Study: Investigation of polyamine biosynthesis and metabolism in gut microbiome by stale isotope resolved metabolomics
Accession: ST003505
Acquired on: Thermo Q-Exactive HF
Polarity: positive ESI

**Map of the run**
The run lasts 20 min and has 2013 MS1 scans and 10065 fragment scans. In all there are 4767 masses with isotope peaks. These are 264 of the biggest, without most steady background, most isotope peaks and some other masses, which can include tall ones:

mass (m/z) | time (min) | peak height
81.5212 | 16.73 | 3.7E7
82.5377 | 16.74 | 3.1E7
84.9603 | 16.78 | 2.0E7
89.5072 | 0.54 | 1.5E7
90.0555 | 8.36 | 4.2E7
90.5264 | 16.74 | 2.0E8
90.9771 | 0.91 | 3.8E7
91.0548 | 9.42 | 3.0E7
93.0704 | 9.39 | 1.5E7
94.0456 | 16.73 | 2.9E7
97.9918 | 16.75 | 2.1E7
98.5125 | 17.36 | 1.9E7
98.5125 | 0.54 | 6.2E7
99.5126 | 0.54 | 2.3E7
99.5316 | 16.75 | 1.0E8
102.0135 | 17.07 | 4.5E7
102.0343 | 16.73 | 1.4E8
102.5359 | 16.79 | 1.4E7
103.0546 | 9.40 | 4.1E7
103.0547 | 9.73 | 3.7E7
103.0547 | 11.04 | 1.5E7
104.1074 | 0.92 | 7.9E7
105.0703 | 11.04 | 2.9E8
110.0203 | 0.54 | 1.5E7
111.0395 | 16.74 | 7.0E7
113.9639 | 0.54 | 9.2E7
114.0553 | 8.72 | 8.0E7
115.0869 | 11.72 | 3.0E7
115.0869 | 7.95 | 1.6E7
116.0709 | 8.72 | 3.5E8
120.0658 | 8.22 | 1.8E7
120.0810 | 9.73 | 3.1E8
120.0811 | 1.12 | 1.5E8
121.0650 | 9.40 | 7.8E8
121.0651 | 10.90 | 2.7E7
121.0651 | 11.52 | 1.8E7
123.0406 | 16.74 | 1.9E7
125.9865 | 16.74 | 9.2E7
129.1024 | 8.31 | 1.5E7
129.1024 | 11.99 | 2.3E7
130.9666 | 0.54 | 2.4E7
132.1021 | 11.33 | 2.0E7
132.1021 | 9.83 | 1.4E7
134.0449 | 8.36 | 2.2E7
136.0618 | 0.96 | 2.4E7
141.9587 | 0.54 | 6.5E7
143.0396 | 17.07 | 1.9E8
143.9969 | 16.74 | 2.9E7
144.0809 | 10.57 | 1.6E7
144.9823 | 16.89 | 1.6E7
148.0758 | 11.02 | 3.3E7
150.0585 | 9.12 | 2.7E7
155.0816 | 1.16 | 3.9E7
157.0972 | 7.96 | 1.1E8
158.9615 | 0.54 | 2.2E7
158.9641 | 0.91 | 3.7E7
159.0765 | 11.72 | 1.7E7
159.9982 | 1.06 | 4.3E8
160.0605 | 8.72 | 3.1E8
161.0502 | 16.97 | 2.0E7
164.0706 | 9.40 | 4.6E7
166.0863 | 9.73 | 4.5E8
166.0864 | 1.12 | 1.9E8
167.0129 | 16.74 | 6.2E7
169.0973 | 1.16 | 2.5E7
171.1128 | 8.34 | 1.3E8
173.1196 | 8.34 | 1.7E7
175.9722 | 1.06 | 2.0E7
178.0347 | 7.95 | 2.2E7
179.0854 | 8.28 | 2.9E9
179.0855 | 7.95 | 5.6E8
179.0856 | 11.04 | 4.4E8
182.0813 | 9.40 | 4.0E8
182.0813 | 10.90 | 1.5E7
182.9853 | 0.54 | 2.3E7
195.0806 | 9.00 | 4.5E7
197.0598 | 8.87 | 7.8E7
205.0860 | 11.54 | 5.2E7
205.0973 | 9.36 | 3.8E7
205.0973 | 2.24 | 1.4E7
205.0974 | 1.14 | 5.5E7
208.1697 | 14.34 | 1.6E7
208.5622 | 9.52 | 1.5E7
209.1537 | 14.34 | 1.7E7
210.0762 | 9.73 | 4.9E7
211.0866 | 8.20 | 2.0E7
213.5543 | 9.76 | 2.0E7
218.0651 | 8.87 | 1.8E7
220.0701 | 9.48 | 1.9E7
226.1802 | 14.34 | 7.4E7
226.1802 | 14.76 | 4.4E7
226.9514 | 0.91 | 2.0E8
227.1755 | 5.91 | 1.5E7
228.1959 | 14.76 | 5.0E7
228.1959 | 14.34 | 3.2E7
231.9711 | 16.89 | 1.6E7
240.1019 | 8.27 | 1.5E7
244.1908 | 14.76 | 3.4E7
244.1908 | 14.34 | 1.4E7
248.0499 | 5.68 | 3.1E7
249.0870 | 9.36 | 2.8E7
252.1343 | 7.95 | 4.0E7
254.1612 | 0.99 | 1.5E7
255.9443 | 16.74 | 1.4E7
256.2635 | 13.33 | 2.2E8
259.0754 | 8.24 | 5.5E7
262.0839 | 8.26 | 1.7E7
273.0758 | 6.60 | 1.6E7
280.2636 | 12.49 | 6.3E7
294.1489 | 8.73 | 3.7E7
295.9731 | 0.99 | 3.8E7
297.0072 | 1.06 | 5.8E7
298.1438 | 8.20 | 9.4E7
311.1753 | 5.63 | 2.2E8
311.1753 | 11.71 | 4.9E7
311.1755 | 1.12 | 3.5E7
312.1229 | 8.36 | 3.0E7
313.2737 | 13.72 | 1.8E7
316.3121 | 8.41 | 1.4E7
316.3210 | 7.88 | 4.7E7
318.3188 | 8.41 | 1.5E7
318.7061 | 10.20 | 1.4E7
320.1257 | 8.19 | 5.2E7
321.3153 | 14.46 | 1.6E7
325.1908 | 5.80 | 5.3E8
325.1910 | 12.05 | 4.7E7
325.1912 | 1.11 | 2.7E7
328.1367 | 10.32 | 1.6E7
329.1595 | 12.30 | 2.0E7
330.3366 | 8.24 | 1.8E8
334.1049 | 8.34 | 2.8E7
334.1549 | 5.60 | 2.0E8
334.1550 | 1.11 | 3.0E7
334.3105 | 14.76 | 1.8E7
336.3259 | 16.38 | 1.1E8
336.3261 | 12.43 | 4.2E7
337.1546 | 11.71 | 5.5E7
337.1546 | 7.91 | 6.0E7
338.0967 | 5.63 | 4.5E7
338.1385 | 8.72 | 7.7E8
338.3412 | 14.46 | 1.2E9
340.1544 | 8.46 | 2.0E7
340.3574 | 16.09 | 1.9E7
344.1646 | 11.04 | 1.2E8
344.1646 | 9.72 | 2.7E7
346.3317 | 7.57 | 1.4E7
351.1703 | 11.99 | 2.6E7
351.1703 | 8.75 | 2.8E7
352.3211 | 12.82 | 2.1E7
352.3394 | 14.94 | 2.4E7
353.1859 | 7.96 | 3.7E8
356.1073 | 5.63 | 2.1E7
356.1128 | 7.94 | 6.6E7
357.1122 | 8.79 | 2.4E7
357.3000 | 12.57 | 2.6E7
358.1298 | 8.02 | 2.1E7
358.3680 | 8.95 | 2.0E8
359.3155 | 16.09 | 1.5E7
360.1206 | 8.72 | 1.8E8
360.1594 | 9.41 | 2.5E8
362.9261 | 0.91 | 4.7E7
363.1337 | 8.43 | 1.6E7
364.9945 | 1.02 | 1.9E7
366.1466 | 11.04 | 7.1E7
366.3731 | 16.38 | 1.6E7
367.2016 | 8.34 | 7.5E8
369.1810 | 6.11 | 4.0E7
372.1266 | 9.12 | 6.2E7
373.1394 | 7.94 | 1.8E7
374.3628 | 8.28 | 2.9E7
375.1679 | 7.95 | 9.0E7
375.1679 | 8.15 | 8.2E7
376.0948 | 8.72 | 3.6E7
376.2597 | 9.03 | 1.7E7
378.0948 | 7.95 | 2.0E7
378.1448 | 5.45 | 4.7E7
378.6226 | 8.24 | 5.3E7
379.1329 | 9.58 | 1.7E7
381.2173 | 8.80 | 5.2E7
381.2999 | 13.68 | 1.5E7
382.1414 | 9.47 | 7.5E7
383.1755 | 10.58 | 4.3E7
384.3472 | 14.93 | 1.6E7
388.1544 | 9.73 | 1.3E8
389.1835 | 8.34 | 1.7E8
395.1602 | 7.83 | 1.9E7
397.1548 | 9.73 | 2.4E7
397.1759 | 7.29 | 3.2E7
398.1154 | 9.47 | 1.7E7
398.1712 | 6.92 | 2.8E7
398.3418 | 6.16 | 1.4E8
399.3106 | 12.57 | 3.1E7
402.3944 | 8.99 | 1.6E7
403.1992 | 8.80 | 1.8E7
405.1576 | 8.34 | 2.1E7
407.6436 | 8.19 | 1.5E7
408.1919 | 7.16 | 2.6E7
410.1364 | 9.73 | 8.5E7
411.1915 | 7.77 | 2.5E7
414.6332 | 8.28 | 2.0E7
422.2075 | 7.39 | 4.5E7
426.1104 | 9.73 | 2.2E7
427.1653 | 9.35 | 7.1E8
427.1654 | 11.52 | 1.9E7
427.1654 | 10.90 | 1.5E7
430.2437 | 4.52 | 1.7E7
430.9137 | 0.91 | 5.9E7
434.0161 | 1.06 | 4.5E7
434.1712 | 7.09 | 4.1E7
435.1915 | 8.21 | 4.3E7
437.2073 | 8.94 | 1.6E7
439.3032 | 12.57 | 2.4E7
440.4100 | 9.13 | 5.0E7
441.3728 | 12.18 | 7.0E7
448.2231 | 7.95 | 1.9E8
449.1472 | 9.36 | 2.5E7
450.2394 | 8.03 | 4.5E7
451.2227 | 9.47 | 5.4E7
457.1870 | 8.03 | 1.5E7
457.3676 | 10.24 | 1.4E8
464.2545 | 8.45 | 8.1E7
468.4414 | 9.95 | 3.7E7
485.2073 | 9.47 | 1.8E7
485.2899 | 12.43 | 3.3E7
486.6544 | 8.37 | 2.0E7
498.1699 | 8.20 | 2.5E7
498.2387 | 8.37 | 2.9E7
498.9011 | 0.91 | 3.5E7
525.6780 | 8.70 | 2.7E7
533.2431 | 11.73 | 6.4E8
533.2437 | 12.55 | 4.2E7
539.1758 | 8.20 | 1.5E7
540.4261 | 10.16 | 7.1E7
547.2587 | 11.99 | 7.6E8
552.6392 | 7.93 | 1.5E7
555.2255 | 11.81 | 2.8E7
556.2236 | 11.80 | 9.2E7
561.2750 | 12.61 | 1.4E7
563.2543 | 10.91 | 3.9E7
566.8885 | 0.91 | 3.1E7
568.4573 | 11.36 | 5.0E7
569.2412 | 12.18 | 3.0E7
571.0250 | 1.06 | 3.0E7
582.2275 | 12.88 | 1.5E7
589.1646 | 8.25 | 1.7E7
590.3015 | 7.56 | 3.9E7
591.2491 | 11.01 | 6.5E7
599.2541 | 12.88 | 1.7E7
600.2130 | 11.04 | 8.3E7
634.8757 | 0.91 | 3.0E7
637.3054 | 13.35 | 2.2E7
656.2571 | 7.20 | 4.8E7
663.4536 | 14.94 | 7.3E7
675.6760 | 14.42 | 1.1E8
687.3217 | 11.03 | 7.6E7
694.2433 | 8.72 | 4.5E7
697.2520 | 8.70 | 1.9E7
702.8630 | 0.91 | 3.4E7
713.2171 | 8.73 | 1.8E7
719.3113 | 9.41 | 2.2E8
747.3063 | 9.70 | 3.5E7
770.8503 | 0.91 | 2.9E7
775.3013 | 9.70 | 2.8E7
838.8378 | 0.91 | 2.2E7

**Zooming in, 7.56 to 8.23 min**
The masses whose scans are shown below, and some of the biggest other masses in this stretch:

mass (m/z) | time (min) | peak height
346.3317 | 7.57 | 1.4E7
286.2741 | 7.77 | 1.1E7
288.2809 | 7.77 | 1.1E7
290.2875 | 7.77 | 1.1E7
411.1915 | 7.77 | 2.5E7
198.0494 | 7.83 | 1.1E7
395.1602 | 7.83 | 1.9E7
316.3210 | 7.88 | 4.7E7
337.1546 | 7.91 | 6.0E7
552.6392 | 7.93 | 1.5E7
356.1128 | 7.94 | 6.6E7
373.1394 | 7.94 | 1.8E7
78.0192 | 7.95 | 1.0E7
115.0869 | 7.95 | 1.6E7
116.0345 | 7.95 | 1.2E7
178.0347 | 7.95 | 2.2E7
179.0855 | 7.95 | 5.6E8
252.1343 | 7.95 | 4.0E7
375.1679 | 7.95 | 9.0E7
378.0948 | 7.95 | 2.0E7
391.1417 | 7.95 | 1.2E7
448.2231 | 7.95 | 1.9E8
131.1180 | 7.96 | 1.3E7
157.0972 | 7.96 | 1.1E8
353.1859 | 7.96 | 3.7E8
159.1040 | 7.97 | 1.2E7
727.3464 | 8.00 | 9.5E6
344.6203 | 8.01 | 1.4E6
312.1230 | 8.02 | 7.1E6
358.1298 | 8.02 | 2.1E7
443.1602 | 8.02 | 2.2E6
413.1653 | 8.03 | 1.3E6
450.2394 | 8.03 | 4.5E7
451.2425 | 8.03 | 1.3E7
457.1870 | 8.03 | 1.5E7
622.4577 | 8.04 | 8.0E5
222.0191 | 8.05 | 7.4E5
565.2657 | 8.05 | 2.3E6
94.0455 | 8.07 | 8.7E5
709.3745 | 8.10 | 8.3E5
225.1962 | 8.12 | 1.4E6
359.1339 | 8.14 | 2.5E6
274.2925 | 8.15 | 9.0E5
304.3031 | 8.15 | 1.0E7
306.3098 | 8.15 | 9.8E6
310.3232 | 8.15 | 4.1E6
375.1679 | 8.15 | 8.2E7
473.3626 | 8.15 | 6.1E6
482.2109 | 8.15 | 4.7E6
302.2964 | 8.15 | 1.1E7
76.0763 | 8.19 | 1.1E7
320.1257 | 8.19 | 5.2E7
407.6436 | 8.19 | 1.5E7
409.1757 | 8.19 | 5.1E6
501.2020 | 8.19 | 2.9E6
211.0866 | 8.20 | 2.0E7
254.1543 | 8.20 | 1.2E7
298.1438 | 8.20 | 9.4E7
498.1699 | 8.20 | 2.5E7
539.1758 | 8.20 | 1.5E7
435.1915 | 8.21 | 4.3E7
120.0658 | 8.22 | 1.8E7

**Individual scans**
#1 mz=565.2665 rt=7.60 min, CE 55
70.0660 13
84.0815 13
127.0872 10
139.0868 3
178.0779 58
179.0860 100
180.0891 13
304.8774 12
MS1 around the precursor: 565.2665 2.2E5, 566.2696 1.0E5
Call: Ion formula probably C30H37N4O7+. Another ion of the same compound would help confirm this. Confidence 0.61.
Fragment ions:
- 70.0660 = C4H8N+
- 84.0815 = C5H10N+
- 127.0872 = C6H11N2O+
- 178.0779 = C14H10+•
- 179.0860 = C14H11+

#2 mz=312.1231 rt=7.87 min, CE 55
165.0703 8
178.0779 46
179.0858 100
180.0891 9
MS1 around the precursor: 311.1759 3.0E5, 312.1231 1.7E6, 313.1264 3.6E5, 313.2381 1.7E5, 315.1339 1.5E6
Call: Ion formula C18H18NO4+; adduct and structure open. Confidence 0.98.
Fragment ions:
- 165.0703 = C13H9+
- 178.0779 = C14H10+•
- 179.0858 = C14H11+

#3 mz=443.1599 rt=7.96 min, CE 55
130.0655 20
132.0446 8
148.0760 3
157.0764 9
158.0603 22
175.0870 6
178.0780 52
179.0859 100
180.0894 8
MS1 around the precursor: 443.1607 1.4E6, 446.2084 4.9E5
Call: C26H23N2O5+; most likely C26H22N2O5 as [M+H]+. No structure assigned. Confidence 0.85.
Possible structures for C26H22N2O5 [M+H]+ (probability):
- 46% O=C(NC(CC1C(=O)Nc2ccccc21)C(=O)O)OCC1c2ccccc2-c2ccccc21
- 6% O=C(O)C1CC2(O)c3ccccc3NC2N1C(=O)OCC1c2ccccc2-c2ccccc21 (in silico)
- 48% something else
Fragment ions:
- 130.0655 = C9H8N+
- 132.0446 = C8H6NO+
- 157.0764 = C10H9N2+
- 158.0603 = C10H8NO+
- 175.0870 = C10H11N2O+
- 178.0780 = C14H10+•
- 179.0859 = C14H11+

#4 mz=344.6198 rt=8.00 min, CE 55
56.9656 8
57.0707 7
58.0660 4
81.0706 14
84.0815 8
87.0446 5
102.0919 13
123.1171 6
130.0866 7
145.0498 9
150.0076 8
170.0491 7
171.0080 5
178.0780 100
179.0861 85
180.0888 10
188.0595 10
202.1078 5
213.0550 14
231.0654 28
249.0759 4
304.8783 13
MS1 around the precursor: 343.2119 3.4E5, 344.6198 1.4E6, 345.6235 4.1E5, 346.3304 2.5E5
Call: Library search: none. No formula scored well. Low-mass fragments fit 130.0866 C6H12NO2+, 123.1171 C9H15+, 102.0919 C5H12NO+, 84.0815 C5H10N+, 81.0706 C6H9+.

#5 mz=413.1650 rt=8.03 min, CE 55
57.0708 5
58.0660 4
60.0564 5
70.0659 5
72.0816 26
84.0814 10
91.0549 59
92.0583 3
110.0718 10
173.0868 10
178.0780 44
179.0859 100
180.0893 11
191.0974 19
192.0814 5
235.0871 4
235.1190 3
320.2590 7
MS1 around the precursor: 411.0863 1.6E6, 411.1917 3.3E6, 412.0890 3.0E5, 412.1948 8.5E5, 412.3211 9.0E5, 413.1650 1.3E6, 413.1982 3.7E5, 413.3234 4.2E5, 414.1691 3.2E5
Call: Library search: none. Formula candidates: C21H25N4O3S+, score 0.09. Low-mass fragments fit 110.0718 C5H8N3+, 91.0549 C7H7+, 84.0814 C5H10N+, 72.0816 C4H10N+, 70.0659 C4H8N+. Often a marker: 91.0549 (benzyl or tropylium); isomers are possible.

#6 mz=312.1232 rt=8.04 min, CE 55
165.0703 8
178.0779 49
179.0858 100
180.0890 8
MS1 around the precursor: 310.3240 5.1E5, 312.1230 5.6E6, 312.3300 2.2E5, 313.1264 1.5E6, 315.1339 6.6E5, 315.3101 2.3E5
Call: Ion formula C18H18NO4+; adduct and structure open. Confidence 0.98.
Fragment ions:
- 165.0703 = C13H9+
- 178.0779 = C14H10+•
- 179.0858 = C14H11+

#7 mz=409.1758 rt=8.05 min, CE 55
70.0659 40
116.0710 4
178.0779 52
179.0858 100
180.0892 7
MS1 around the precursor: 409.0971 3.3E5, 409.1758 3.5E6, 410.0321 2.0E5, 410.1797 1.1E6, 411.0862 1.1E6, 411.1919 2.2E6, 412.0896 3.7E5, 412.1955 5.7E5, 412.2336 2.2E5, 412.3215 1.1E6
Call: [M+H]+ of C23H24N2O5; a weak lead is CC(NC(=O)OCC1c2ccccc2-c2ccccc21)C(=O)N1CCCC1C(=O)O or something close to it. Confidence 0.52. Class: Fluorenes.
Possible structures for C23H24N2O5 [M+H]+ (probability):
- 40% CC(NC(=O)OCC1c2ccccc2-c2ccccc21)C(=O)N1CCCC1C(=O)O
- 60% something else
Fragment ions:
- 70.0659 = C4H8N+
- 116.0710 = C5H10NO2+
- 178.0779 = C14H10+•
- 179.0858 = C14H11+

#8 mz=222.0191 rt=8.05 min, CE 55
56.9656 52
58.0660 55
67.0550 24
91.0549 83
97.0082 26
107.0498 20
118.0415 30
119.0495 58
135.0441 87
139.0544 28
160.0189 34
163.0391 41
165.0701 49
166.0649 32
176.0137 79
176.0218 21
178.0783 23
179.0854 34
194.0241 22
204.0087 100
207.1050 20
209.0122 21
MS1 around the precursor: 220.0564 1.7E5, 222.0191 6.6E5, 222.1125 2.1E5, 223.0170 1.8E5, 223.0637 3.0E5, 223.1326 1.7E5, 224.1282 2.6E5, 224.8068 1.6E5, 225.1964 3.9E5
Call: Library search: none. No formula scored well. Mass differences fit H2O to 204.0087, CO to 194.0241, CH2O2 to 176.0137.

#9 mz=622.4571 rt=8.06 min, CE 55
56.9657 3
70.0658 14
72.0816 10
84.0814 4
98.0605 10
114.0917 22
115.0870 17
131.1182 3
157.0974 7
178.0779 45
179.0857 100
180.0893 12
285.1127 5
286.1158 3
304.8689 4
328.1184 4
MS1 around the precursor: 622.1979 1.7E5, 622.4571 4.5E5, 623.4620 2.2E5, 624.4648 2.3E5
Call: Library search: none. No formula scored well. Low-mass fragments fit 157.0974 C7H13N2O2+, 115.0870 C5H11N2O+, 114.0917 C6H12NO+, 98.0605 C5H8NO+, 72.0816 C4H10N+, 70.0658 C4H8N+.

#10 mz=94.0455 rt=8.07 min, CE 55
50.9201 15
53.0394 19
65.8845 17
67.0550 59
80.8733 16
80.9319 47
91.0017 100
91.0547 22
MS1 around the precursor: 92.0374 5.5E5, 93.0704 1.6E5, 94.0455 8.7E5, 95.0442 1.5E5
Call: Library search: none. No formula scored well.

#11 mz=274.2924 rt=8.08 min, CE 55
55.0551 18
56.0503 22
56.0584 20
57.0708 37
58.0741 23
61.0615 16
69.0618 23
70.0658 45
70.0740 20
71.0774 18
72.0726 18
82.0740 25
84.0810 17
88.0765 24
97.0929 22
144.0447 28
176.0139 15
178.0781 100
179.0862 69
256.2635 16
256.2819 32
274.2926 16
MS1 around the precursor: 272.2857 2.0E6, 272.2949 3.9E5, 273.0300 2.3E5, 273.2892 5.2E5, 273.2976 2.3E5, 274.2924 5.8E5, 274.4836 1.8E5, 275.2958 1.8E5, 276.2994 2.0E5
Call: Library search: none. No formula scored well. Mass differences fit H2O to 256.2819. Low-mass fragments fit 70.0658 C4H8N+. Often a marker: 70.0658 (proline immonium); isomers are possible.

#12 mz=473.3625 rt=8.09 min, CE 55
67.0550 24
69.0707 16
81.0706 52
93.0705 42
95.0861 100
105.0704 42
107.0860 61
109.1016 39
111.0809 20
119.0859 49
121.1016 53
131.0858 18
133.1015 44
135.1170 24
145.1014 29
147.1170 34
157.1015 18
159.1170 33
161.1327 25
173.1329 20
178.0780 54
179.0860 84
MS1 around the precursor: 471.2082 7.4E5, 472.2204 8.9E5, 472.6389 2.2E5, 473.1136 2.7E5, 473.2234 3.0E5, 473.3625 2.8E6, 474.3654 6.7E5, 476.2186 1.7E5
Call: Ion formula C30H49O4+; adduct and structure open. Confidence 1.00. Class: Prenol lipids.
Fragment ions:
- 67.0550 = C5H7+
- 69.0707 = C5H9+
- 81.0706 = C6H9+
- 93.0705 = C7H9+
- 95.0861 = C7H11+
- 105.0704 = C8H9+
- 107.0860 = C8H11+
- 109.1016 = C8H13+
- 111.0809 = C7H11O+
- 119.0859 = C9H11+
- 121.1016 = C9H13+
- 131.0858 = C10H11+
- 133.1015 = C10H13+
- 135.1170 = C10H15+
- 145.1014 = C11H13+
- 147.1170 = C11H15+
- 157.1015 = C12H13+
- 159.1170 = C12H15+
- 161.1327 = C12H17+
- 173.1329 = C13H17+
- 178.0780 = C14H10+•
- 179.0860 = C14H11+

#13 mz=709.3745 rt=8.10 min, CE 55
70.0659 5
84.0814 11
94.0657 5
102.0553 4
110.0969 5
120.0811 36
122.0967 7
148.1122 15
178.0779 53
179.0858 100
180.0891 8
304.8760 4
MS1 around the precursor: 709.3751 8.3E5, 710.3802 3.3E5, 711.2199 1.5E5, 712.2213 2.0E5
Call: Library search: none. No formula scored well. Low-mass fragments fit 148.1122 C10H14N+, 122.0967 C8H12N+, 120.0811 C8H10N+, 110.0969 C7H12N+, 84.0814 C5H10N+, 70.0659 C4H8N+. Often a marker: 120.0811 (phenylalanine immonium); isomers are possible.

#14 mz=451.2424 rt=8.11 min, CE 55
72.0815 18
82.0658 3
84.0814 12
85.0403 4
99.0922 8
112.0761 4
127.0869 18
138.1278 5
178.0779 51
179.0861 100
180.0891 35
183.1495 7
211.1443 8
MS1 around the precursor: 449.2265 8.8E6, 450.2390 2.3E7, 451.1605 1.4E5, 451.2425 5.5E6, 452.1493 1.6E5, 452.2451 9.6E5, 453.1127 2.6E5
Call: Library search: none. Formula candidates: C17H36N6O6P+, score 0.14. Low-mass fragments fit 127.0869 C6H11N2O+, 99.0922 C5H11N2+, 84.0814 C5H10N+, 72.0815 C4H10N+.

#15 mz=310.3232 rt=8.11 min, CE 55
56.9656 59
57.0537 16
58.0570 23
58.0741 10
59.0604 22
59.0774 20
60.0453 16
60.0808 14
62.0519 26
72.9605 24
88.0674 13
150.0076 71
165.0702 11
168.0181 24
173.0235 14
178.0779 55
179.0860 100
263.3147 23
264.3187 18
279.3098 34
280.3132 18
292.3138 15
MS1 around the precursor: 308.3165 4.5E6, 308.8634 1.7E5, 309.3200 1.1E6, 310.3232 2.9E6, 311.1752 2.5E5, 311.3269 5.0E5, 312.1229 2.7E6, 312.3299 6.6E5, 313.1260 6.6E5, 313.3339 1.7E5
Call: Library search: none. No formula scored well. Mass differences fit H2O to 292.3138, CH2O to 280.3132, CH2O2 to 264.3187. Low-mass fragments fit 60.0808 C3H10N+, 59.0604 C2H7N2+.

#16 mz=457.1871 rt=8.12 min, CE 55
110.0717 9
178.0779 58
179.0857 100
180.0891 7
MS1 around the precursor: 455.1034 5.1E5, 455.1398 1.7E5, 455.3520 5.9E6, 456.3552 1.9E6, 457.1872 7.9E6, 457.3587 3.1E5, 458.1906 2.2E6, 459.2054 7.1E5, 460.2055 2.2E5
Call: Ion formula probably C26H25N4O4+. Confidence 0.66.
Fragment ions:
- 110.0717 = C5H8N3+
- 178.0779 = C14H10+•
- 179.0857 = C14H11+

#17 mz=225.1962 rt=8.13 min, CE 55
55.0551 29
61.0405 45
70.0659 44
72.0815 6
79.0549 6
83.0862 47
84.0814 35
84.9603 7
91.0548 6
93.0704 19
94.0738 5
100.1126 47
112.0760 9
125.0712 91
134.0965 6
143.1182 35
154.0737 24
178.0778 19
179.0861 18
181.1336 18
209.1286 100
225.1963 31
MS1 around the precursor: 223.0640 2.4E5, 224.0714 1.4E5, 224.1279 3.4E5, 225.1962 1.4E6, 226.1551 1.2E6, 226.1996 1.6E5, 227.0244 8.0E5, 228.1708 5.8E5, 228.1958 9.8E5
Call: Ion formula C13H25N2O+; adduct and structure open. Confidence 0.97.
Fragment ions:
- 55.0551 = C4H7+
- 70.0659 = C4H8N+
- 72.0815 = C4H10N+
- 79.0549 = C6H7+
- 83.0862 = C6H11+
- 84.0814 = C5H10N+
- 91.0548 = C7H7+
- 93.0704 = C7H9+
- 100.1126 = C6H14N+
- 112.0760 = C6H10NO+
- 125.0712 = C6H9N2O+
- 143.1182 = C7H15N2O+ (loss of C6H10)
- 181.1336 = C10H17N2O+ (loss of C3H8)
- 225.1963 = precursor

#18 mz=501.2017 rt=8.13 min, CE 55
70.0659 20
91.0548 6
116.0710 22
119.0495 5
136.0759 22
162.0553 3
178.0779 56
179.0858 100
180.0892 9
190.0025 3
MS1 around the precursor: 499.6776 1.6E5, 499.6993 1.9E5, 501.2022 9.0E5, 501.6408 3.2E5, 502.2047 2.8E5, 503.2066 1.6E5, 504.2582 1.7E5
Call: Ion formula C29H29N2O6+; adduct and structure open. Confidence 0.99. Class: Carboxylic acids and derivatives.
Fragment ions:
- 70.0659 = C4H8N+
- 91.0548 = C7H7+
- 116.0710 = C5H10NO2+
- 119.0495 = C8H7O+
- 136.0759 = C8H10NO+
- 178.0779 = C14H10+•
- 179.0858 = C14H11+

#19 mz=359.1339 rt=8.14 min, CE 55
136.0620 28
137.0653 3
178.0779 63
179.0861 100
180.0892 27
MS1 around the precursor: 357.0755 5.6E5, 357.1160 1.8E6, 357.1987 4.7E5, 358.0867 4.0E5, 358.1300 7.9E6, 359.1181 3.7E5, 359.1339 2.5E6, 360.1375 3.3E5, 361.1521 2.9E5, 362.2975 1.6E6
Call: C20H16N5O2+; most likely C20H15N5O2 as [M+H]+. No structure assigned. What was isolated is the M+1 isotope of that ion. Confidence 0.79.

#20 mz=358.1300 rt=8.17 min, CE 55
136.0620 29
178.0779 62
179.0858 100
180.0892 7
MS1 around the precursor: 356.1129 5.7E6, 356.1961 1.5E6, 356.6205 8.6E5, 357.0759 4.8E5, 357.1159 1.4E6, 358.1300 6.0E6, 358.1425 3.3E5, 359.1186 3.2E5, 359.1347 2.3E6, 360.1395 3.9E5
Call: Tentatively 9H-fluoren-9-ylmethyl N-(7H-purin-6-yl)carbamate, O=C(Nc1ncnc2nc[nH]c12)OCC1c2ccccc2-c2ccccc21 (C20H15N5O2, [M+H]+). Confidence 0.52.
Possible structures for C20H15N5O2 [M+H]+ (probability):
- 52% 9H-fluoren-9-ylmethyl N-(7H-purin-6-yl)carbamate, O=C(Nc1ncnc2nc[nH]c12)OCC1c2ccccc2-c2ccccc21
- 48% something else
Fragment ions:
- 136.0620 = C5H6N5+
- 178.0779 = C14H10+•
- 179.0858 = C14H11+

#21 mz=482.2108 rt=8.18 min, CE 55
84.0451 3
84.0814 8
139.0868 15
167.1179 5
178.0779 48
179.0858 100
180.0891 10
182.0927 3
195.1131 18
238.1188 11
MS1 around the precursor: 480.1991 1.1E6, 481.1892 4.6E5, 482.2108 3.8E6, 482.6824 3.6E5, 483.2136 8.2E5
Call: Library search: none. No formula scored well. Low-mass fragments fit 139.0868 C7H11N2O+, 84.0814 C5H10N+.

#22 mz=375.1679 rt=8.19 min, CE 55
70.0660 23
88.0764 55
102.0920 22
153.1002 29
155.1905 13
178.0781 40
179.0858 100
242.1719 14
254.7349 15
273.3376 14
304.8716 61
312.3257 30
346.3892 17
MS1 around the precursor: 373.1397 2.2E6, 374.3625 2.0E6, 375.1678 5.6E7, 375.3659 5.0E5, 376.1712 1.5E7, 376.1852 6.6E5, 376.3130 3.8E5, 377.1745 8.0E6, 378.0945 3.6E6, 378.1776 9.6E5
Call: C21H24N2NaO3+; most likely C21H24N2O3 as [M+Na]+. No structure assigned. Confidence 0.90. Class: Fluorenes. Another ion of the same compound would help confirm this.
Fragment ions:
- 70.0660 = C4H8N+
- 88.0764 = C4H10NO+
- 102.0920 = C5H12NO+
- 153.1002 = C6H14N2NaO+
- 178.0781 = C14H10+•
- 179.0858 = C14H11+

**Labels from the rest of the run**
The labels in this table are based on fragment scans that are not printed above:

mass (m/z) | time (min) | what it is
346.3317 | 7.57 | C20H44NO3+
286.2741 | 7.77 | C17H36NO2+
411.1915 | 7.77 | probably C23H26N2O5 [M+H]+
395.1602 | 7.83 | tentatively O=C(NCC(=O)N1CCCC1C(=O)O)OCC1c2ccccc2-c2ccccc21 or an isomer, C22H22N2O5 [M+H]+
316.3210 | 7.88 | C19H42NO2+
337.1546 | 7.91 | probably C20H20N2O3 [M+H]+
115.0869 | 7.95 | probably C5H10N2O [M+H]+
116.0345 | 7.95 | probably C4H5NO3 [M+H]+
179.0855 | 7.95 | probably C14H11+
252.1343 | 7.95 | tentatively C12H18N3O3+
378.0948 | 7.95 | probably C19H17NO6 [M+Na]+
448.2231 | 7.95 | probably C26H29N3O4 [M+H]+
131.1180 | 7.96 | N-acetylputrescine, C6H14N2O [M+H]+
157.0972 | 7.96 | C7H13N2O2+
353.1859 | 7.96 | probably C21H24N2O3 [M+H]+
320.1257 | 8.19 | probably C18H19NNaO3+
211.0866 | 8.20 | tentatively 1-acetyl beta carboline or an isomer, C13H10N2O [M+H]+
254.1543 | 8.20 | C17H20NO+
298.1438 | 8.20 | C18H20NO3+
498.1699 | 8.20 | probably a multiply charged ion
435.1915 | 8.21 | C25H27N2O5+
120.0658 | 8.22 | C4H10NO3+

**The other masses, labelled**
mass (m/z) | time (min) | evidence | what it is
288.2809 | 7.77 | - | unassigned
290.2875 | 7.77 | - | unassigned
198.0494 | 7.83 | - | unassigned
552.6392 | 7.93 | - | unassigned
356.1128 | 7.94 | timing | probably [M+H]+ of the molecule that gives 378.0948 (C19H17NO6)
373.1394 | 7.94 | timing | probably [M+NH4]+ of the molecule that gives 378.0948 (C19H17NO6)
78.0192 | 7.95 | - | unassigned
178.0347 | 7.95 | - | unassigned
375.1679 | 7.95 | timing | probably [M+Na]+ of the molecule that gives 353.1859 (C21H24N2O3)
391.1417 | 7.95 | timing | probably [M+K]+ of the molecule that gives 353.1859 (C21H24N2O3)
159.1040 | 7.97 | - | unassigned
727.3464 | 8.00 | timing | probably [2M+Na]+ of the molecule that gives 353.1859 (C21H24N2O3)
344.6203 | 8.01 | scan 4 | unassigned
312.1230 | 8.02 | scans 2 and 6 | C18H18NO4+
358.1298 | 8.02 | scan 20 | tentatively 9H-fluoren-9-ylmethyl N-(7H-purin-6-yl)carbamate, C20H15N5O2 [M+H]+
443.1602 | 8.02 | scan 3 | probably C26H22N2O5 [M+H]+
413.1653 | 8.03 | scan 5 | unassigned
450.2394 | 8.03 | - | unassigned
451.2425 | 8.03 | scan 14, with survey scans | probably an isotope peak of 450.2394
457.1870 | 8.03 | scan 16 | tentatively C26H25N4O4+
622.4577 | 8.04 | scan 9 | unassigned
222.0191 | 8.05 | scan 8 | unassigned
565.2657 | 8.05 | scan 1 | tentatively C30H37N4O7+
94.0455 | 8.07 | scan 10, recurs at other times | unassigned (perhaps background, or a peak's tail)
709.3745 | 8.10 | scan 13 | unassigned
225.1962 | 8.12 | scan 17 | C13H25N2O+
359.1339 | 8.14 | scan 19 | perhaps an isotope peak of C20H16N5O2+
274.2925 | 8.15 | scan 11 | unassigned
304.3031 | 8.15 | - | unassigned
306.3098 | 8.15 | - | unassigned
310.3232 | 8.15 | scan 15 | unassigned
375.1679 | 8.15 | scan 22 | probably C21H24N2O3 [M+Na]+
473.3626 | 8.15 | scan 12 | C30H49O4+
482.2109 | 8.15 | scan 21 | unassigned
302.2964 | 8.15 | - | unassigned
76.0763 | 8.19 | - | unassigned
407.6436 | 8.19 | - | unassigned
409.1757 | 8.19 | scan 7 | tentatively CC(NC(=O)OCC1c2ccccc2-c2ccccc21)C(=O)N1CCCC1C(=O)O or an isomer, C23H24N2O5 [M+H]+
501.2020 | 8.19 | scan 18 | C29H29N2O6+
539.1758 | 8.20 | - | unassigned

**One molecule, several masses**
- At 7.95 min, 3 masses probably come from one molecule, C19H17NO6: 378.0948 [M+Na]+, 356.1128 [M+H]+ and 373.1394 [M+NH4]+.
- At 7.96 min, 4 masses probably come from one molecule, C21H24N2O3: 353.1859 [M+H]+, 375.1679 [M+Na]+, 391.1417 [M+K]+ and 727.3464 [2M+Na]+.